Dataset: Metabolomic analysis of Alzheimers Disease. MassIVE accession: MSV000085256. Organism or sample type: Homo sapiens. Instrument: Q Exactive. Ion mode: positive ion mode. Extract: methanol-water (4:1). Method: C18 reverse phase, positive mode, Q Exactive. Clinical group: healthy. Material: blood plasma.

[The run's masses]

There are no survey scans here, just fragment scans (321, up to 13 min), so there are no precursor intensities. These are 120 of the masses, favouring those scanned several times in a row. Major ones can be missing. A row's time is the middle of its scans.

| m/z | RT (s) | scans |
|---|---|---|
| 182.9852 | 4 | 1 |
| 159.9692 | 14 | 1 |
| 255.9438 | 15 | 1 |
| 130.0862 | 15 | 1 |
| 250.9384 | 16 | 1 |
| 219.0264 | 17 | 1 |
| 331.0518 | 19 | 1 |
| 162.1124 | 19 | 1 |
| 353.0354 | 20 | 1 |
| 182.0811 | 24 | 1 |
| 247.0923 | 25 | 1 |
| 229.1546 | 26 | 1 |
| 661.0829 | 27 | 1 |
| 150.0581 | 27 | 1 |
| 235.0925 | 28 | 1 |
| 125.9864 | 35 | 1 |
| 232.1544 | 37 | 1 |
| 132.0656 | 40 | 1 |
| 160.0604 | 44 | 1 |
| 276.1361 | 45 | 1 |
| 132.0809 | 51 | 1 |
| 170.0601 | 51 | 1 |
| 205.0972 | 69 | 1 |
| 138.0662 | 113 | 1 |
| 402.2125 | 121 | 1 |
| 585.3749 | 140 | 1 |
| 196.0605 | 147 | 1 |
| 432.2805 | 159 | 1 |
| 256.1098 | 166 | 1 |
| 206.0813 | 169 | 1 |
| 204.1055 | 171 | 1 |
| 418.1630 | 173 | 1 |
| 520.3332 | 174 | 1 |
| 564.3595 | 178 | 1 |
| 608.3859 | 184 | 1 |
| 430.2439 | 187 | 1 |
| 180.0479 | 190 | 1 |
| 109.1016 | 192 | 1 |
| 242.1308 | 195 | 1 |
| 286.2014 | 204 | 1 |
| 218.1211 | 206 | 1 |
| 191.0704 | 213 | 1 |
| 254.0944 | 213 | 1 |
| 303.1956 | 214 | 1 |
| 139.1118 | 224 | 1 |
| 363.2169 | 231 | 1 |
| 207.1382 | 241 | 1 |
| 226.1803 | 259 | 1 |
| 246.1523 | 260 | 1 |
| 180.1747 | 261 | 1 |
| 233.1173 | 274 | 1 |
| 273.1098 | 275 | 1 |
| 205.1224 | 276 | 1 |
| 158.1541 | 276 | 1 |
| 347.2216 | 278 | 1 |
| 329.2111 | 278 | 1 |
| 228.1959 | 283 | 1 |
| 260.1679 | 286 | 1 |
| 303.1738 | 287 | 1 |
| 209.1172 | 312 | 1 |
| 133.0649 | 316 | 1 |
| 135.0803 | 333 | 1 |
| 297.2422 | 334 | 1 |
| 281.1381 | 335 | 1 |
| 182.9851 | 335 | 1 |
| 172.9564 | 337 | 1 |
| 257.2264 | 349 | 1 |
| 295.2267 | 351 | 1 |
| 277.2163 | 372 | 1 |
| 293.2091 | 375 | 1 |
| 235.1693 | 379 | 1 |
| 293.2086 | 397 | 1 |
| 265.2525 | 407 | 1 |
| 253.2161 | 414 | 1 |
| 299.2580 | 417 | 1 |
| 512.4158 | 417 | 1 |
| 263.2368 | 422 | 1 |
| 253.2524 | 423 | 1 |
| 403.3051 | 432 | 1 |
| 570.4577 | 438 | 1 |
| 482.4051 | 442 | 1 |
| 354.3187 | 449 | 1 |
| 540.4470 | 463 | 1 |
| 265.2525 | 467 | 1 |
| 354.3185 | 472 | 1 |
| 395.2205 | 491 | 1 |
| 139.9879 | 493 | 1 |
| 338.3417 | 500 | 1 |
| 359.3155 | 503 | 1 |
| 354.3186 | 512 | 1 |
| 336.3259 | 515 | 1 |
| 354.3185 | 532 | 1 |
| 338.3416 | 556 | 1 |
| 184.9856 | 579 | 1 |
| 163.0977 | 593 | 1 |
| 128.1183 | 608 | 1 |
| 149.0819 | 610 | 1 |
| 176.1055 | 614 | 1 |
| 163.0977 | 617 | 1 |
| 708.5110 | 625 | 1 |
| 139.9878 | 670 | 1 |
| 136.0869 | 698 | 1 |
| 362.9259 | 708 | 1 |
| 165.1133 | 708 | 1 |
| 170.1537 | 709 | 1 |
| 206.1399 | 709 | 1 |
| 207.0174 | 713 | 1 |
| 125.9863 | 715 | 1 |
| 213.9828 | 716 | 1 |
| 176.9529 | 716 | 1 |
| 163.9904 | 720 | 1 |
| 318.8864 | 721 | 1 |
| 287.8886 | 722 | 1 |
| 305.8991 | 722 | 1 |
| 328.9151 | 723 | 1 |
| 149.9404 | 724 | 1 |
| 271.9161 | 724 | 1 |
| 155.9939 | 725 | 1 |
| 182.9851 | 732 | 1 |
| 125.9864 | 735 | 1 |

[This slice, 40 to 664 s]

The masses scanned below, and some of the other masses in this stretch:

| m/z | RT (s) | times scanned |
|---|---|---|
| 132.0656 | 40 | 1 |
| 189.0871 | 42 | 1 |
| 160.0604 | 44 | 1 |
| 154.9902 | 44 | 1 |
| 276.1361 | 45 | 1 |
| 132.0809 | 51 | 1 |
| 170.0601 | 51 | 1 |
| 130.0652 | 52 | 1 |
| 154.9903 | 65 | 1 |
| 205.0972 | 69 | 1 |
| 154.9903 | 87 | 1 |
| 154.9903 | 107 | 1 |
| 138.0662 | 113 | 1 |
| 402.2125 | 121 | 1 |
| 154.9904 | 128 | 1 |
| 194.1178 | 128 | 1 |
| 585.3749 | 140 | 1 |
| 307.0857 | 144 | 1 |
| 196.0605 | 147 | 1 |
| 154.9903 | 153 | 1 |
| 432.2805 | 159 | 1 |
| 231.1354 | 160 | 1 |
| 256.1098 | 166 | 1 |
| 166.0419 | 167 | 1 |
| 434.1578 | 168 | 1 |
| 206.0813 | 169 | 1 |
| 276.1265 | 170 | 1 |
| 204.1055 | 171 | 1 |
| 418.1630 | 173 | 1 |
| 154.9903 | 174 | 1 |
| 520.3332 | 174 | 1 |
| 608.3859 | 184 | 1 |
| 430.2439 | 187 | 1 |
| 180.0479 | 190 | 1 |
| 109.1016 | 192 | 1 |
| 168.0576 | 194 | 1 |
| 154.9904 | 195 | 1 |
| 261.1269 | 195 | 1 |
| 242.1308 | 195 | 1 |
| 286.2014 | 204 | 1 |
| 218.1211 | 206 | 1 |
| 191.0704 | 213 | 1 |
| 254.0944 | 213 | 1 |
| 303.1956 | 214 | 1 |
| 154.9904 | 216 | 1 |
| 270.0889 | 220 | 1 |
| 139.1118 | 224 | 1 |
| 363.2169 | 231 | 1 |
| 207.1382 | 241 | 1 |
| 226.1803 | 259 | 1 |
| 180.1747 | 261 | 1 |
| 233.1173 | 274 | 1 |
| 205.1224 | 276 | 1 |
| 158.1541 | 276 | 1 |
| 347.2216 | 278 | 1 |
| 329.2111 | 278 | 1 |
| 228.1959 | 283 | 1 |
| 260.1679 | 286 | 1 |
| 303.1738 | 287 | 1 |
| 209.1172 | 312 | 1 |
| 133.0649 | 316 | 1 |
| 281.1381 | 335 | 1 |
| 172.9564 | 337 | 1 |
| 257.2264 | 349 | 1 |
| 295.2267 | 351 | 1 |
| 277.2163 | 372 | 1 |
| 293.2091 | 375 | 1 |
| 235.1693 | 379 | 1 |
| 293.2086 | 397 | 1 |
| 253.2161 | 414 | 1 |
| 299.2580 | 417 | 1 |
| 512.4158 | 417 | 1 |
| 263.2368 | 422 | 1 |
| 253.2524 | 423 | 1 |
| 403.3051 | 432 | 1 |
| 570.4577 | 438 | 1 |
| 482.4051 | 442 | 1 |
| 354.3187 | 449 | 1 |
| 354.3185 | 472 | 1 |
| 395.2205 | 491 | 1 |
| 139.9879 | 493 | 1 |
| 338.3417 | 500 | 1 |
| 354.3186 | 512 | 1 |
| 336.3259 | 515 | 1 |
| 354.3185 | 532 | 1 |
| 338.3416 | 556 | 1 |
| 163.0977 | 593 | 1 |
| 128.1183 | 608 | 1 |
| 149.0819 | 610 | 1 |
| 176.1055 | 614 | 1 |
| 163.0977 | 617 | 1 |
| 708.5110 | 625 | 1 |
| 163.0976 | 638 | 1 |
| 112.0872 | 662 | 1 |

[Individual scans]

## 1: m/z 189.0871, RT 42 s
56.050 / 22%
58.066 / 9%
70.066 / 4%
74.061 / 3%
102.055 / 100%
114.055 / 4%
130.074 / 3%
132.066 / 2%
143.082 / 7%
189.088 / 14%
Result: Tentatively 2-[3-(carboxymethyl)imidazolidin-1-yl]acetic acid, O=C(O)CN1CCN(CC(=O)O)C1 (C7H12N2O4, [M+H]+). Class: Carboxylic acids and derivatives.
Fragment ions: m/z 189.088 C7H13N2O4+ precursor; m/z 143.082 C6H11N2O2+ (CH2O2 lost); m/z 102.055 C4H8NO2+ (C3H5NO2 lost); m/z 58.066 C3H8N+; m/z 56.050 C3H6N+
Ranked candidates for C7H12N2O4 [M+H]+: 2-[3-(carboxymethyl)imidazolidin-1-yl]acetic acid, O=C(O)CN1CCN(CC(=O)O)C1, p=0.63; not listed, p=0.37

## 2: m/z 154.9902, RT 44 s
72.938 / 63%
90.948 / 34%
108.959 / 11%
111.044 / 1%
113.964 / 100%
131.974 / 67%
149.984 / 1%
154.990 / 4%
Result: Reads as inorganic or metal-containing ion.

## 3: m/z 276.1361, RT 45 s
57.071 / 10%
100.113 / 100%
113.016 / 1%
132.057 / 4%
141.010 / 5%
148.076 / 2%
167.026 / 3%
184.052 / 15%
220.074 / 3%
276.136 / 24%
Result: Formula candidates: C12H23NO4P+, score 0.60. If C12H23NO4P+: assigned ions: 100.113 C6H14N+, 57.071 C4H9+.

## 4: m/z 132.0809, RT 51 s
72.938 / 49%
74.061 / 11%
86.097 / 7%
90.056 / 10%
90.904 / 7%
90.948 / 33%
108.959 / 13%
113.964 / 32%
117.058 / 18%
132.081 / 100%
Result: The ion is C9H10N+.

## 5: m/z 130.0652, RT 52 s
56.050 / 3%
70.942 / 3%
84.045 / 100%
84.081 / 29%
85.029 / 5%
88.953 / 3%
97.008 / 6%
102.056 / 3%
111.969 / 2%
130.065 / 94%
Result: Best ion formula, uncertain: C9H8N+. Some main peaks are unassigned, so the spectrum may be mixed.

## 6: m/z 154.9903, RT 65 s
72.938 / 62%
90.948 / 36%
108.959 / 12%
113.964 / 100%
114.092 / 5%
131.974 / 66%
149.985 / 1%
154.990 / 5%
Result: Reads as inorganic or metal-containing ion.

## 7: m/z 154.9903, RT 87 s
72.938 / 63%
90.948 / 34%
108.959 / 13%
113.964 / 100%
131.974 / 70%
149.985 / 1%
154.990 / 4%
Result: Reads as inorganic or metal-containing ion.

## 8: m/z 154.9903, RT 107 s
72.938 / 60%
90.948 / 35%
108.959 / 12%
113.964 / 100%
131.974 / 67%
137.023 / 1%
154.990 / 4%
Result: Reads as inorganic or metal-containing ion.

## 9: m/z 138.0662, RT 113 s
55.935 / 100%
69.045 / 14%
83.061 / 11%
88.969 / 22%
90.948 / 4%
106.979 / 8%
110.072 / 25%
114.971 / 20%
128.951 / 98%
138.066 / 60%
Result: Best ion formula, uncertain: C6H8N3O+. The call may need more than this one scan. Some main peaks are unassigned, so the spectrum may be mixed.

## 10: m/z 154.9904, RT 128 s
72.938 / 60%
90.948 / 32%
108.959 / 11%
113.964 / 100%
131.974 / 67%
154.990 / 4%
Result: Reads as inorganic or metal-containing ion.

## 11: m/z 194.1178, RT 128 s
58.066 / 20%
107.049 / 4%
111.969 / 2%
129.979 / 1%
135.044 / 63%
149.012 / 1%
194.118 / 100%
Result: Tentatively (4-carboxyphenyl)methyl-trimethylazanium, C[N+](C)(C)Cc1ccc(C(=O)O)cc1 (C11H16NO2, [M]+).
Fragment ions: m/z 194.118 C11H16NO2+ precursor; m/z 135.044 C8H7O2+ (C3H9N lost); m/z 107.049 C7H7O+ (C4H9NO lost); m/z 58.066 C3H8N+
Ranked candidates for C11H16NO2 [M]+: (4-carboxyphenyl)methyl-trimethylazanium, C[N+](C)(C)Cc1ccc(C(=O)O)cc1, p=0.58; (3-carboxyphenyl)methyl-trimethylazanium, C[N+](C)(C)Cc1cccc(C(=O)O)c1, p=0.06; not listed, p=0.36

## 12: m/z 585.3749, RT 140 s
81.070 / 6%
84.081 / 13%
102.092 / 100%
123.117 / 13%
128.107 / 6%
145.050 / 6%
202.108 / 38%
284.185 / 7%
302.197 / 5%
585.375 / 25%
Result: Best ion formula, uncertain: C30H53N2O9+.
Fragment ions: m/z 585.375 C30H53N2O9+ precursor; m/z 302.197 C15H28NO5+; m/z 202.108 C9H16NO4+; m/z 145.050 C6H9O4+; m/z 128.107 C7H14NO+; m/z 123.117 C9H15+; m/z 102.092 C5H12NO+; m/z 84.081 C5H10N+; m/z 81.070 C6H9+
Ranked candidates for C30H52N2O9 [M+H]+: CC1(C)CC(OC(=O)CCC(=O)OC2CC(C)(C)N(CCOC(=O)CCC(=O)O)C(C)(C)C2)CC(C)(C)N1CCO (in silico), p=0.10; not listed, p=0.90

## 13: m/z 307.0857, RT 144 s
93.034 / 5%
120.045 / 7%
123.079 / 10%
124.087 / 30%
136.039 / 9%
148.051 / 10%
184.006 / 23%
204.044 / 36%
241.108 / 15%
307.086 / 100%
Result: [M+H]+ of C13H14N4O3S, probably Cc1cc(C)nc(NS(=O)(=O)c2ccc(NC=O)cc2)n1. Class: Benzene and substituted derivatives.
Fragment ions: m/z 307.086 C13H15N4O3S+ precursor; m/z 241.108 C13H13N4O+ (H2O2S lost); m/z 204.044 C6H10N3O3S+; m/z 184.006 C7H6NO3S+; m/z 148.051 C7H6N3O+; m/z 136.039 C7H6NO2+; m/z 124.087 C6H10N3+; m/z 123.079 C6H9N3+•; m/z 120.045 C7H6NO+; m/z 93.034 C6H5O+
Ranked candidates for C13H14N4O3S [M+H]+: Cc1cc(C)nc(NS(=O)(=O)c2ccc(NC=O)cc2)n1, p=0.73; not listed, p=0.27

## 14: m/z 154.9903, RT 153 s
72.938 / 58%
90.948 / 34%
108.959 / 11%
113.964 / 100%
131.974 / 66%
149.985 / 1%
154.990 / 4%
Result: Reads as inorganic or metal-containing ion.

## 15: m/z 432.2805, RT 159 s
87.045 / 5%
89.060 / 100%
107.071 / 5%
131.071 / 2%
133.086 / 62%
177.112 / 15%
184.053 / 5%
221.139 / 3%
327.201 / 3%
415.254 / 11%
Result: [M+NH4]+ of C18H38O10, probably Nonaethylene glycol, OCCOCCOCCOCCOCCOCCOCCOCCOCCO. Class: Organooxygen compounds.
Fragment ions: m/z 415.254 C18H39O10+ (NH3 lost); m/z 177.112 C8H17O4+; m/z 133.086 C6H13O3+; m/z 107.071 C4H11O3+; m/z 89.060 C4H9O2+; m/z 87.045 C4H7O2+
Ranked candidates for C18H38O10 [M+NH4]+: Nonaethylene glycol, OCCOCCOCCOCCOCCOCCOCCOCCOCCO, p=0.88; not listed, p=0.12

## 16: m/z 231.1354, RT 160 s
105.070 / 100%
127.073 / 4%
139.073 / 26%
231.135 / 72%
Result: Tentatively 2-N-[(2-methylphenyl)methyl]-1,3,5-triazine-2,4,6-triamine, Cc1ccccc1CNc1nc(N)nc(N)n1 (C11H14N6, [M+H]+). Class: Benzene and substituted derivatives.
Ranked candidates for C11H14N6 [M+H]+: 2-N-[(2-methylphenyl)methyl]-1,3,5-triazine-2,4,6-triamine, Cc1ccccc1CNc1nc(N)nc(N)n1, p=0.51; 2-N-[(4-methylphenyl)methyl]-1,3,5-triazine-2,4,6-triamine, Cc1ccc(CNc2nc(N)nc(N)n2)cc1, p=0.04; not listed, p=0.45

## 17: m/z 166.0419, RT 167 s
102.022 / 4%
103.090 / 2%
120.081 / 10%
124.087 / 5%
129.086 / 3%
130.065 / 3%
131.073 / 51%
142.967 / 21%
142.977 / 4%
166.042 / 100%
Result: Best ion formula, uncertain: C9H9ClN+. May be an in-source fragment.
Fragment ions: m/z 166.042 C9H9ClN+ precursor; m/z 131.073 C9H9N+•; m/z 130.065 C9H8N+ (HCl lost)

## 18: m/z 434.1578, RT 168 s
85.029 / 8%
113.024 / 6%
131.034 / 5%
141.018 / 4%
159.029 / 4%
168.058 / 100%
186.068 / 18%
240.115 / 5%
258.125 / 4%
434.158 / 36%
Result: Best ion formula, uncertain: C19H29ClNO8+.
Fragment ions: m/z 434.158 C19H29ClNO8+ precursor; m/z 240.115 C13H19ClNO+; m/z 186.068 C9H13ClNO+; m/z 168.058 C9H11ClN+; m/z 159.029 C6H7O5+; m/z 131.034 C5H7O4+; m/z 113.024 C5H5O3+; m/z 85.029 C4H5O2+

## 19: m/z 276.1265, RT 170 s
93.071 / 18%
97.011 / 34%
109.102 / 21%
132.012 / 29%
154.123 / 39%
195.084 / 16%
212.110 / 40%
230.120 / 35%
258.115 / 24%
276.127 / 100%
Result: Tentatively 2-(7-carboxyheptyl)-1,3-thiazolidine-4-carboxylic acid, O=C(O)CCCCCCCC1NC(C(=O)O)CS1 (C12H21NO4S, [M+H]+). Class: Carboxylic acids and derivatives.
Fragment ions: m/z 276.127 C12H22NO4S+ precursor; m/z 212.110 C11H18NOS+ (CH2O2 + H2O lost); m/z 195.084 C11H15OS+; m/z 154.123 C9H16NO+; m/z 132.012 C4H6NO2S+; m/z 109.102 C8H13+; m/z 97.011 C5H5S+; m/z 93.071 C7H9+
Ranked candidates for C12H21NO4S [M+H]+: 2-(7-carboxyheptyl)-1,3-thiazolidine-4-carboxylic acid, O=C(O)CCCCCCCC1NC(C(=O)O)CS1, p=0.68; not listed, p=0.32

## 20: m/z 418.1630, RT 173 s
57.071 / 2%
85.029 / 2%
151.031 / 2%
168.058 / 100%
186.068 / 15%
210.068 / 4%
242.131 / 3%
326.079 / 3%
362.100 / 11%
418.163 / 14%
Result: [M+H]+ of C19H28ClNO7; probably CC(NC(C)(C)C)C(OC1OC(C(=O)O)C(O)C(O)C1O)c1cccc(Cl)c1 or a near isomer. Class: Organooxygen compounds.
Fragment ions: m/z 418.163 C19H29ClNO7+ precursor; m/z 362.100 C15H21ClNO7+ (C4H8 lost); m/z 210.068 C11H13ClNO+; m/z 186.068 C9H13ClNO+; m/z 168.058 C9H11ClN+

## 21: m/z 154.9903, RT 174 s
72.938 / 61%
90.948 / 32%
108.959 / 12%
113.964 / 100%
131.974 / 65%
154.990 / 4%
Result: Reads as inorganic or metal-containing ion.

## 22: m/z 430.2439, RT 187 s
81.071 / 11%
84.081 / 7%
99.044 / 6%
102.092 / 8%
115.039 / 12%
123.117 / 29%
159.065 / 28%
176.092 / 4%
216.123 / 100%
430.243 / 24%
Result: [M+H]+ of C21H35NO8, probably COC(=O)CCC(=O)OCCN1C(C)(C)CC(OC(=O)CCC(=O)OC)CC1(C)C. Class: Carboxylic acids and derivatives.
Fragment ions: m/z 430.243 C21H36NO8+ precursor; m/z 216.123 C10H18NO4+; m/z 176.092 C7H14NO4+; m/z 159.065 C7H11O4+; m/z 123.117 C9H15+; m/z 115.039 C5H7O3+; m/z 102.092 C5H12NO+; m/z 99.044 C5H7O2+; m/z 84.081 C5H10N+ tetrahydropyridinium (piperidine type); m/z 81.071 C6H9+
Ranked candidates for C21H35NO8 [M+H]+: COC(=O)CCC(=O)OCCN1C(C)(C)CC(OC(=O)CCC(=O)OC)CC1(C)C, p=0.78; not listed, p=0.22

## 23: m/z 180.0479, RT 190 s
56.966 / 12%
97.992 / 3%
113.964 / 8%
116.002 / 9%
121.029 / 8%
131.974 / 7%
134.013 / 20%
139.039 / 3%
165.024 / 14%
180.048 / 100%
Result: The ion is C9H10NOS+. This ion alone may not settle the call.

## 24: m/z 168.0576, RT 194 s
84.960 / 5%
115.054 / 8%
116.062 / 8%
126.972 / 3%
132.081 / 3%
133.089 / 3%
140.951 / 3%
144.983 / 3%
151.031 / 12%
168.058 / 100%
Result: Best ion formula, uncertain: C9H11ClN+. The call may need more than this one scan.

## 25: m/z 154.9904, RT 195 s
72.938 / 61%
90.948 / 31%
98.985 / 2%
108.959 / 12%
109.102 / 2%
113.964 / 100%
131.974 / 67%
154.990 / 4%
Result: Reads as inorganic or metal-containing ion.

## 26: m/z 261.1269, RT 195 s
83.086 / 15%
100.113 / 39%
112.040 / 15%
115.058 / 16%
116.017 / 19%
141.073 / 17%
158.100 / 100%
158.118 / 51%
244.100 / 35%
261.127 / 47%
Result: [M+H]+ of C11H20N2O3S; a weak lead is 2-[(2-pentyl-1,3-thiazolidine-4-carbonyl)amino]acetic acid, CCCCCC1NC(C(=O)NCC(=O)O)CS1 or something close to it. Class: Carboxylic acids and derivatives.
Fragment ions: m/z 261.127 C11H21N2O3S+ precursor; m/z 244.100 C11H18NO3S+ (NH3 lost); m/z 158.118 C8H16NO2+; m/z 158.100 C8H16NS+; m/z 141.073 C8H13S+; m/z 116.017 C4H6NOS+; m/z 115.058 C6H11S+; m/z 112.040 C5H6NO2+; m/z 100.113 C6H14N+; m/z 83.086 C6H11+

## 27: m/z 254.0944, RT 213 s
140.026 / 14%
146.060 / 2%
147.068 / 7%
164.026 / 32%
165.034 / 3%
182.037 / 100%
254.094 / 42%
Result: Best ion formula, uncertain: C13H17ClNO2+.
Fragment ions: m/z 254.094 C13H17ClNO2+ precursor; m/z 182.037 C9H9ClNO+ (C4H8O lost); m/z 164.026 C9H7ClN+ (C4H10O2 lost); m/z 140.026 C7H7ClN+

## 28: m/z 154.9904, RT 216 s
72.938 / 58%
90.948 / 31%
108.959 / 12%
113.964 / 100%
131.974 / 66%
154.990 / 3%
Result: Reads as inorganic or metal-containing ion.

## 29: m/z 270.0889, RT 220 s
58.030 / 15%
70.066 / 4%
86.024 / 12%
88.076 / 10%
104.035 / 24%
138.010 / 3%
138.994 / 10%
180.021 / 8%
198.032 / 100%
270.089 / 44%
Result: Best ion formula, uncertain: C13H17ClNO3+.
Fragment ions: m/z 270.089 C13H17ClNO3+ precursor; m/z 198.032 C9H9ClNO2+ (C4H8O lost); m/z 180.021 C9H7ClNO+ (C4H10O2 lost); m/z 138.994 C7H4ClO+; m/z 104.035 C3H6NO3+; m/z 88.076 C4H10NO+; m/z 86.024 C3H4NO2+; m/z 70.066 C4H8N+; m/z 58.030 C2H4NO+

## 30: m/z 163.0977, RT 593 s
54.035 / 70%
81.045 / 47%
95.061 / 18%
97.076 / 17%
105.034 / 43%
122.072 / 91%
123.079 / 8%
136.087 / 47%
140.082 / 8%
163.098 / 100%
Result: The ion is C8H11N4+.
Fragment ions: m/z 163.098 C8H11N4+ precursor; m/z 136.087 C7H10N3+ (HCN lost); m/z 122.072 C6H8N3+ (C2H3N lost); m/z 97.076 C5H9N2+ (C3H2N2 lost); m/z 95.061 C5H7N2+ (C3H4N2 lost); m/z 81.045 C4H5N2+ (C4H6N2 lost); m/z 54.035 C3H4N+

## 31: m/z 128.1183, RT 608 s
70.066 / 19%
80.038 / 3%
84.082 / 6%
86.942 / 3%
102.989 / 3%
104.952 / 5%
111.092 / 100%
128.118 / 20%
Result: The ion is C6H14N3+.
Fragment ions: m/z 128.118 C6H14N3+ precursor; m/z 111.092 C6H11N2+ (NH3 lost); m/z 84.082 C5H10N+ (CH4N2 lost); m/z 70.066 C4H8N+ (C2H6N2 lost)
Ranked candidates for C6H13N3 [M+H]+: (2-methyl-1,4,5,6-tetrahydropyrimidin-6-yl)methanamine, CC1=NCCC(CN)N1, p=0.12; 3-(3-aminopropylamino)propanenitrile, N#CCCNCCCN, p=0.06; not listed, p=0.82

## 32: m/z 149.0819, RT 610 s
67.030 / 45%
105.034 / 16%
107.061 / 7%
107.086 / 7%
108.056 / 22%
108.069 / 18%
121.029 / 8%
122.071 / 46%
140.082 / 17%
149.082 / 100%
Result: The ion is C7H9N4+.
Fragment ions: m/z 149.082 C7H9N4+ precursor; m/z 122.071 C6H8N3+ (HCN lost); m/z 108.069 C6H8N2+•; m/z 108.056 C5H6N3+ (C2H3N lost); m/z 107.061 C6H7N2+ (CH2N2 lost); m/z 67.030 C3H3N2+ (C4H6N2 lost)

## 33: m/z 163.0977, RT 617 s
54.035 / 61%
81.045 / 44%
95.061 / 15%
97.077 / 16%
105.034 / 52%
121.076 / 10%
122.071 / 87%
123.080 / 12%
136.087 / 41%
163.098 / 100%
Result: The ion is C8H11N4+.
Fragment ions: m/z 163.098 C8H11N4+ precursor; m/z 136.087 C7H10N3+ (HCN lost); m/z 123.080 C6H9N3+•; m/z 122.071 C6H8N3+ (C2H3N lost); m/z 121.076 C7H9N2+ (CH2N2 lost); m/z 97.077 C5H9N2+ (C3H2N2 lost); m/z 95.061 C5H7N2+ (C3H4N2 lost); m/z 81.045 C4H5N2+ (C4H6N2 lost); m/z 54.035 C3H4N+

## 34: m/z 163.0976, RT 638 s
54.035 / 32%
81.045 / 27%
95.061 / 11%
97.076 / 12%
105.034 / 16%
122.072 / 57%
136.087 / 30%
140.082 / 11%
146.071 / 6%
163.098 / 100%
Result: The ion is C8H11N4+.
Fragment ions: m/z 163.098 C8H11N4+ precursor; m/z 146.071 C8H8N3+ (NH3 lost); m/z 136.087 C7H10N3+ (HCN lost); m/z 122.072 C6H8N3+ (C2H3N lost); m/z 97.076 C5H9N2+ (C3H2N2 lost); m/z 95.061 C5H7N2+ (C3H4N2 lost); m/z 81.045 C4H5N2+ (C4H6N2 lost); m/z 54.035 C3H4N+

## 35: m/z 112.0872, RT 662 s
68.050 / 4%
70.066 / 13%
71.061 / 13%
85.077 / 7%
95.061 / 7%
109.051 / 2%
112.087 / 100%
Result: The ion is C5H10N3+.
Fragment ions: m/z 112.087 C5H10N3+ precursor; m/z 95.061 C5H7N2+ (NH3 lost); m/z 85.077 C4H9N2+ (HCN lost); m/z 71.061 C3H7N2+ (C2H3N lost); m/z 70.066 C4H8N+ (CH2N2 lost); m/z 68.050 C4H6N+ (CH4N2 lost)

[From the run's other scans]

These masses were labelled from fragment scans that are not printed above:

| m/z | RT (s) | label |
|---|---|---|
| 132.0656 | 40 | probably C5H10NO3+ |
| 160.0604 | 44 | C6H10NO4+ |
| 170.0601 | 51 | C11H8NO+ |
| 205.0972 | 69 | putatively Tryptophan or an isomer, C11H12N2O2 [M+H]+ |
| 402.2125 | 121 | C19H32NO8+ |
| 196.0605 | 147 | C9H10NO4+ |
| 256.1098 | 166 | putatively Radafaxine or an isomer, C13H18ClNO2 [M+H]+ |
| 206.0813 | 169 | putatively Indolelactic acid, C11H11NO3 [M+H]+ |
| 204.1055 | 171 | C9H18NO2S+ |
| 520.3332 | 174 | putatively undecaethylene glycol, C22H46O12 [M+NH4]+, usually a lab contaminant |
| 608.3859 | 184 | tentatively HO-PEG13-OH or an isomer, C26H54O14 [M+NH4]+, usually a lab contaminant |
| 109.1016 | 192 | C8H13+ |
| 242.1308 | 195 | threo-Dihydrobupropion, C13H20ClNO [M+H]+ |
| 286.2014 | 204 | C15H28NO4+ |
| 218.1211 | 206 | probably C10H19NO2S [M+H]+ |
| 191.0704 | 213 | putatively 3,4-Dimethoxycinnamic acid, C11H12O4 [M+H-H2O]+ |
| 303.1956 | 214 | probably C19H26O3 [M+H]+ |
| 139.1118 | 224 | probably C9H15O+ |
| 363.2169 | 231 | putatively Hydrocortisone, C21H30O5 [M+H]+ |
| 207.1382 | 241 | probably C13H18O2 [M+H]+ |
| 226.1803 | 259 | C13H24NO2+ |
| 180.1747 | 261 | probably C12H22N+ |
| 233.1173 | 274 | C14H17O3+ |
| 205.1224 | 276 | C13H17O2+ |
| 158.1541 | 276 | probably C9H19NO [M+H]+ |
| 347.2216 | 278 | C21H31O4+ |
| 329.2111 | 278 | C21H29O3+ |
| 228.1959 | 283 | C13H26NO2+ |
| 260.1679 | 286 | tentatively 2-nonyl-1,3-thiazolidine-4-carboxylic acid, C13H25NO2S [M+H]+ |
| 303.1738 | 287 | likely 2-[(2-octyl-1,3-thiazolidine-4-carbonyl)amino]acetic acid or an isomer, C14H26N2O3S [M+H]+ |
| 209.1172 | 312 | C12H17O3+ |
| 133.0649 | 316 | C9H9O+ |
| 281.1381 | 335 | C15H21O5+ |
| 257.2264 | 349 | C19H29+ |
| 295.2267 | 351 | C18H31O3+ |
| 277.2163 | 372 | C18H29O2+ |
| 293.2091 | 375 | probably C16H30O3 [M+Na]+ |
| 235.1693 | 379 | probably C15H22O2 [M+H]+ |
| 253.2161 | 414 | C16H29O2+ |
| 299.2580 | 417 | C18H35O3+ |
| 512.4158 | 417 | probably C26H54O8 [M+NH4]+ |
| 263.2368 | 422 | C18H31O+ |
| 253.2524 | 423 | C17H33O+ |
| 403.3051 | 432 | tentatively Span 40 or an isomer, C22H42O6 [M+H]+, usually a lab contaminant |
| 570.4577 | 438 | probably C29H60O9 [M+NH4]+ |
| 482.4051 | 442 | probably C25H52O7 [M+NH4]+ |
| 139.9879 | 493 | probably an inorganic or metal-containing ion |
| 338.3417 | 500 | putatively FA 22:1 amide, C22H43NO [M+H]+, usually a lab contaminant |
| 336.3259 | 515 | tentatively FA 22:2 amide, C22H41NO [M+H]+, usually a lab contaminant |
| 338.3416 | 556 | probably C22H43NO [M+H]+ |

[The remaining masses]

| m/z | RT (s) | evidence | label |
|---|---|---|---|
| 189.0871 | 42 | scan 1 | tentatively 2-[3-(carboxymethyl)imidazolidin-1-yl]acetic acid, C7H12N2O4 [M+H]+ |
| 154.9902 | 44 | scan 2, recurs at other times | probably an inorganic or metal-containing ion (perhaps background, or a peak's tail) |
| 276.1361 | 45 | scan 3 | unlabelled |
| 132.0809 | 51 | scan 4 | probably C9H10N+ |
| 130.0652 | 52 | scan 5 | tentatively C9H8N+ (the spectrum may be mixed) |
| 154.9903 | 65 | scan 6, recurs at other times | probably an inorganic or metal-containing ion (perhaps background, or a peak's tail) |
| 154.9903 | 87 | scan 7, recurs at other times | probably an inorganic or metal-containing ion (perhaps background, or a peak's tail) |
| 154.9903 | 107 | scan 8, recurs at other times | probably an inorganic or metal-containing ion (perhaps background, or a peak's tail) |
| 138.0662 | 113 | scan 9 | tentatively C6H8N3O+ (the spectrum may be mixed) |
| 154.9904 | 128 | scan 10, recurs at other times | probably an inorganic or metal-containing ion (perhaps background, or a peak's tail) |
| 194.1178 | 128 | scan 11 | tentatively (4-carboxyphenyl)methyl-trimethylazanium, C11H16NO2 [M]+, usually a lab contaminant |
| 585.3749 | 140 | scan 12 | tentatively C30H53N2O9+ |
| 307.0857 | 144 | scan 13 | likely Cc1cc(C)nc(NS(=O)(=O)c2ccc(NC=O)cc2)n1, C13H14N4O3S [M+H]+ |
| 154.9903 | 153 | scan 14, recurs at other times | probably an inorganic or metal-containing ion (perhaps background, or a peak's tail) |
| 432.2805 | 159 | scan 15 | likely Nonaethylene glycol, C18H38O10 [M+NH4]+, usually a lab contaminant |
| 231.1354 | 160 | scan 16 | tentatively 2-N-[(2-methylphenyl)methyl]-1,3,5-triazine-2,4,6-triamine, C11H14N6 [M+H]+ |
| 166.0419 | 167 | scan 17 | tentatively C9H9ClN+ |
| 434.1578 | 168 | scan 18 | tentatively C19H29ClNO8+ |
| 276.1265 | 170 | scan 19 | tentatively 2-(7-carboxyheptyl)-1,3-thiazolidine-4-carboxylic acid, C12H21NO4S [M+H]+ |
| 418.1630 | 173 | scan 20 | likely CC(NC(C)(C)C)C(OC1OC(C(=O)O)C(O)C(O)C1O)c1cccc(Cl)c1 or an isomer, C19H28ClNO7 [M+H]+ |
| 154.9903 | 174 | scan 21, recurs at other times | probably an inorganic or metal-containing ion (perhaps background, or a peak's tail) |
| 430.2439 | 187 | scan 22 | likely COC(=O)CCC(=O)OCCN1C(C)(C)CC(OC(=O)CCC(=O)OC)CC1(C)C, C21H35NO8 [M+H]+, usually a lab contaminant |
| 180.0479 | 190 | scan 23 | probably C9H10NOS+ |
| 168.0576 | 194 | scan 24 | tentatively C9H11ClN+ |
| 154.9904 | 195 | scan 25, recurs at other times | probably an inorganic or metal-containing ion (perhaps background, or a peak's tail) |
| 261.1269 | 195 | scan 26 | tentatively 2-[(2-pentyl-1,3-thiazolidine-4-carbonyl)amino]acetic acid or an isomer, C11H20N2O3S [M+H]+ |
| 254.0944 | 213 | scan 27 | tentatively C13H17ClNO2+ |
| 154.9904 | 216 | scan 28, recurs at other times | probably an inorganic or metal-containing ion (perhaps background, or a peak's tail) |
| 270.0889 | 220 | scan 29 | tentatively C13H17ClNO3+ |
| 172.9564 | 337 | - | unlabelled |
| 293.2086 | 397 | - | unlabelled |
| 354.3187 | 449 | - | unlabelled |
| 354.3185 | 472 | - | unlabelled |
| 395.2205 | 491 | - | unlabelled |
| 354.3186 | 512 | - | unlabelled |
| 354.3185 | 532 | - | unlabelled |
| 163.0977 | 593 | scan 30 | C8H11N4+ |
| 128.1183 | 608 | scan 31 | C6H14N3+ |
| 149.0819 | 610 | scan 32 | C7H9N4+ |
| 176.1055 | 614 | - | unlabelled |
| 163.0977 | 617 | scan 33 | C8H11N4+ |
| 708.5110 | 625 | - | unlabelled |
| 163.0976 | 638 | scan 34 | C8H11N4+ |
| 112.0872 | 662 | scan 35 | C5H10N3+ |